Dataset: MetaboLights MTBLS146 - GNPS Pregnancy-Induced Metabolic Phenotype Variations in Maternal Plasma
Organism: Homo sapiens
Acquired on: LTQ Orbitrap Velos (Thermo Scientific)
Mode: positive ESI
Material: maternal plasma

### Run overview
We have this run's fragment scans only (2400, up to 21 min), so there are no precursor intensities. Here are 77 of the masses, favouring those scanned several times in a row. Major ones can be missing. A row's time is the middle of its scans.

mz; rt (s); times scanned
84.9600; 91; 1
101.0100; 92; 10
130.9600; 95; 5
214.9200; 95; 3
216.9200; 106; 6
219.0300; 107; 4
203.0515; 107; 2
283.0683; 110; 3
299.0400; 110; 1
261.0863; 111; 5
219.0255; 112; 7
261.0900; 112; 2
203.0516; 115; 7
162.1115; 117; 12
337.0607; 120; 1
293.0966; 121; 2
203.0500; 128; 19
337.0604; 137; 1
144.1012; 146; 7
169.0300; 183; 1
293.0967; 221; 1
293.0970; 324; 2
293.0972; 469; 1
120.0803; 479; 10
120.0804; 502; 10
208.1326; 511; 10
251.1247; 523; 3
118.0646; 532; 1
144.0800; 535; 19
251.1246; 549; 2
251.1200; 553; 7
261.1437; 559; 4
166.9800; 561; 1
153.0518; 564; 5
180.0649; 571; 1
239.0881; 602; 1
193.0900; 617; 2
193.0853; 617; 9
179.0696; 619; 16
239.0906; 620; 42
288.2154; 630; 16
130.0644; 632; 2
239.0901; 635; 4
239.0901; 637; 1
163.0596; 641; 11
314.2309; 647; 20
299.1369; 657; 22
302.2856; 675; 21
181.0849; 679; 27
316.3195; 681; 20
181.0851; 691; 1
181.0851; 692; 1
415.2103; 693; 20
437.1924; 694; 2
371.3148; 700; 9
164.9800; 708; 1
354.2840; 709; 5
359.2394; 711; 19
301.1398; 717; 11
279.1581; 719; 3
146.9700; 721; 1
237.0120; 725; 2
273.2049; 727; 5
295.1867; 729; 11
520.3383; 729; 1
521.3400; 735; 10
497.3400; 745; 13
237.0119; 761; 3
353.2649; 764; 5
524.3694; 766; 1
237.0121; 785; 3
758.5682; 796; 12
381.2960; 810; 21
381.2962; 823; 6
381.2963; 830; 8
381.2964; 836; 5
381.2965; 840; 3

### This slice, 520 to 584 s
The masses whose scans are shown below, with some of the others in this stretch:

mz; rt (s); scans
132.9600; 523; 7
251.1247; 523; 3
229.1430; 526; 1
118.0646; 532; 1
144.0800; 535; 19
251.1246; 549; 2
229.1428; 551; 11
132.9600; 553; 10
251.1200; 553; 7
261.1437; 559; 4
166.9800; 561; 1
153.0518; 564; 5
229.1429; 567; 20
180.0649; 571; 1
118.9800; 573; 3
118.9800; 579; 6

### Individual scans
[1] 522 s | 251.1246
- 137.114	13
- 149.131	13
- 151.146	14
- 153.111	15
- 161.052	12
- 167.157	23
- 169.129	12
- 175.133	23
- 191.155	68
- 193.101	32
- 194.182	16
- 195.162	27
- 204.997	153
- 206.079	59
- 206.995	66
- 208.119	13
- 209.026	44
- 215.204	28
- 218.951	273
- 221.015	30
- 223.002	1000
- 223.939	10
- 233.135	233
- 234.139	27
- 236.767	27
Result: Tentative composition C12H20NaO4+. This ion alone may not settle the call. Some main peaks are unassigned, so the spectrum may be mixed.

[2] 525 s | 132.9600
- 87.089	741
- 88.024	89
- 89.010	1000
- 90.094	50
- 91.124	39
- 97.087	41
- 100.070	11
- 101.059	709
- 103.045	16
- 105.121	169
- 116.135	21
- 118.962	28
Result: Likely inorganic or metal-containing ion. A better scan would help confirm this. Estimated probability 0.78.

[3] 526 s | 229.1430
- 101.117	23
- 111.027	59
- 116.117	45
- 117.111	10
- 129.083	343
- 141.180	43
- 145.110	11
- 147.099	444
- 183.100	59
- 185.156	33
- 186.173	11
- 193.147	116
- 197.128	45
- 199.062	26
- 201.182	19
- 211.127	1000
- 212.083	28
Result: Tentative composition C12H21O4+. A better scan would help confirm this. Some main peaks are unassigned, so the spectrum may be mixed.

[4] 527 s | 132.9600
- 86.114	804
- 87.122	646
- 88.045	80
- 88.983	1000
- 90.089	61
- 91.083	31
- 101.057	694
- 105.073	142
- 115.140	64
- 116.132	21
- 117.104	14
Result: Likely inorganic or metal-containing ion. A better scan would help confirm this. Estimated probability 0.78.

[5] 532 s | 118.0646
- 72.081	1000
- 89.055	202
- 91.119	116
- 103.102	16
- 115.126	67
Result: Tentative composition C8H8N+. A better scan would help confirm this. Some main peaks are unassigned, so the spectrum may be mixed.

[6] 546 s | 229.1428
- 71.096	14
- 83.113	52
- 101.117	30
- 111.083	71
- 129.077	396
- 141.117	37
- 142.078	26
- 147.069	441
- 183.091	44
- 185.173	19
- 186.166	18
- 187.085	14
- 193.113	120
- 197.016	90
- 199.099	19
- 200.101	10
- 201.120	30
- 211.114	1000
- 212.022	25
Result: Ion formula C12H21O4+; adduct and structure open. A better scan would help confirm this. Some main peaks are unassigned, so the spectrum may be mixed.

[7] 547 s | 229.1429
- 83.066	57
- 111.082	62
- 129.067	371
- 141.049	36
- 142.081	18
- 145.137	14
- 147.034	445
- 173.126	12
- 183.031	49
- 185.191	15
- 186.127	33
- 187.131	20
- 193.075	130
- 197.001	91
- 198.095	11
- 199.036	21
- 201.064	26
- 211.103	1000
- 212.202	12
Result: Tentative composition C12H21O4+. A better scan would help confirm this. Some main peaks are unassigned, so the spectrum may be mixed.

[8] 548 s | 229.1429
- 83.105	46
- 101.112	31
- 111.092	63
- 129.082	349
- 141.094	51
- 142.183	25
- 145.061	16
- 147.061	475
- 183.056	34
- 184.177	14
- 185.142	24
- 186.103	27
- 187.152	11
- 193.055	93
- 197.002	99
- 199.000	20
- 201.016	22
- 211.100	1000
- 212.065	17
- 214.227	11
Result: Tentative composition C12H21O4+. A better scan would help confirm this. Some main peaks are unassigned, so the spectrum may be mixed.

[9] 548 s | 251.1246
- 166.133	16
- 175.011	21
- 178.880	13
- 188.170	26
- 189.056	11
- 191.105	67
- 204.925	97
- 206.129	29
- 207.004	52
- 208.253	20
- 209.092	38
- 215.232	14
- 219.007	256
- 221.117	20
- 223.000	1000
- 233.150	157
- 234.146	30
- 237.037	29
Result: Ion formula C12H20NaO4+; adduct and structure open. This ion alone may not settle the call. Some main peaks are unassigned, so the spectrum may be mixed.

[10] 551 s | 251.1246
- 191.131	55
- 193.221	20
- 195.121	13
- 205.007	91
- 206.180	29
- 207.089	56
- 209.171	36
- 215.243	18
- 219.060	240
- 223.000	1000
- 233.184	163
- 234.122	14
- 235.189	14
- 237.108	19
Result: Tentative composition C12H20NaO4+. This ion alone may not settle the call. Some main peaks are unassigned, so the spectrum may be mixed.

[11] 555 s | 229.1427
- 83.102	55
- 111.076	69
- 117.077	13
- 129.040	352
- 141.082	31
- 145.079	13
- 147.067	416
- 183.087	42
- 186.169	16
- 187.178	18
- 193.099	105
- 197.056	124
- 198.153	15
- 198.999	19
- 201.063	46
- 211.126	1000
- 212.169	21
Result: Tentative composition C12H21O4+. A better scan would help confirm this. Some main peaks are unassigned, so the spectrum may be mixed.

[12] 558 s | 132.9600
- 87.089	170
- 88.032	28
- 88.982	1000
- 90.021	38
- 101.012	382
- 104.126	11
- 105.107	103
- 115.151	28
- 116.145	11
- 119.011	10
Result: Likely inorganic or metal-containing ion. A better scan would help confirm this. Estimated probability 0.78.

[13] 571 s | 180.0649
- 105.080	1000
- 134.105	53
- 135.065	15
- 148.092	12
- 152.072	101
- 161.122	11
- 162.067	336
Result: Ion formula C9H10NO3+; adduct and structure open. A better scan would help confirm this. Some main peaks are unassigned, so the spectrum may be mixed.

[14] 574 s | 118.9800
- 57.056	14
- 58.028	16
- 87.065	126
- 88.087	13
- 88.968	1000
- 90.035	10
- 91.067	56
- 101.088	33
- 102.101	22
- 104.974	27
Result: Likely inorganic or metal-containing ion. A better scan would help confirm this. Estimated probability 0.78.

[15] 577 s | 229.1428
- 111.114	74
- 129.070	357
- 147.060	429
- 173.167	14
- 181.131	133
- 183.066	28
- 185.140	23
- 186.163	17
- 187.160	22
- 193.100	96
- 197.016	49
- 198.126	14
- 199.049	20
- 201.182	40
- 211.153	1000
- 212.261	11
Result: Ion formula C12H21O4+; adduct and structure open. A better scan would help confirm this. Some main peaks are unassigned, so the spectrum may be mixed.

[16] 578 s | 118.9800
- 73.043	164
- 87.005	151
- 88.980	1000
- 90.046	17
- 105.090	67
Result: Likely inorganic or metal-containing ion. A better scan would help confirm this. Estimated probability 0.78.

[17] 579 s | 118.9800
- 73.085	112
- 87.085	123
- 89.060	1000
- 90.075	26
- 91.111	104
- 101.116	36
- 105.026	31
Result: Likely inorganic or metal-containing ion. A better scan would help confirm this. Estimated probability 0.78.

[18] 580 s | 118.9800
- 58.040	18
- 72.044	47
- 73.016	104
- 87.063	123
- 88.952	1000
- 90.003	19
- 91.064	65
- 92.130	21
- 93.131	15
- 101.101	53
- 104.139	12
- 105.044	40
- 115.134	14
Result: Likely inorganic or metal-containing ion. A better scan would help confirm this. Estimated probability 0.78.

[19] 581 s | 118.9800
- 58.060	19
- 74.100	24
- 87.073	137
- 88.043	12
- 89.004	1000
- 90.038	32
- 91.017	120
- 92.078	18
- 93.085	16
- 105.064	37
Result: Likely inorganic or metal-containing ion. A better scan would help confirm this. Estimated probability 0.78.

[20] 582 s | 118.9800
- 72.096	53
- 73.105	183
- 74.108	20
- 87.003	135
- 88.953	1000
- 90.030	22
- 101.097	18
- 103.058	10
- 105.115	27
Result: Likely inorganic or metal-containing ion. A better scan would help confirm this. Estimated probability 0.78.

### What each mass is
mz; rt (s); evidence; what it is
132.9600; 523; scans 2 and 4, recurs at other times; probably an inorganic or metal-containing ion (perhaps background, or a peak's tail)
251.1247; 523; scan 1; tentatively C12H20NaO4+ (the spectrum may be mixed)
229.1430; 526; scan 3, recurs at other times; tentatively C12H21O4+ (the spectrum may be mixed) (perhaps background, or a peak's tail)
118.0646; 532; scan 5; tentatively C8H8N+ (the spectrum may be mixed)
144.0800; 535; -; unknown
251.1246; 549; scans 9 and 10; probably C12H20NaO4+ (the spectrum may be mixed)
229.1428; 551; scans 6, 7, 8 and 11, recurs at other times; probably C12H21O4+ (the spectrum may be mixed) (perhaps background, or a peak's tail)
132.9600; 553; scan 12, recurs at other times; probably an inorganic or metal-containing ion (perhaps background, or a peak's tail)
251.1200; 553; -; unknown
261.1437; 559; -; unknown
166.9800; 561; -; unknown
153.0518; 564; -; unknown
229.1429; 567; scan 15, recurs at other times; probably C12H21O4+ (the spectrum may be mixed) (perhaps background, or a peak's tail)
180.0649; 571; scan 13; probably C9H10NO3+ (the spectrum may be mixed)
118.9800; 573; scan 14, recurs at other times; probably an inorganic or metal-containing ion (perhaps background, or a peak's tail)
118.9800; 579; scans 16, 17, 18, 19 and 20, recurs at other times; probably an inorganic or metal-containing ion (perhaps background, or a peak's tail)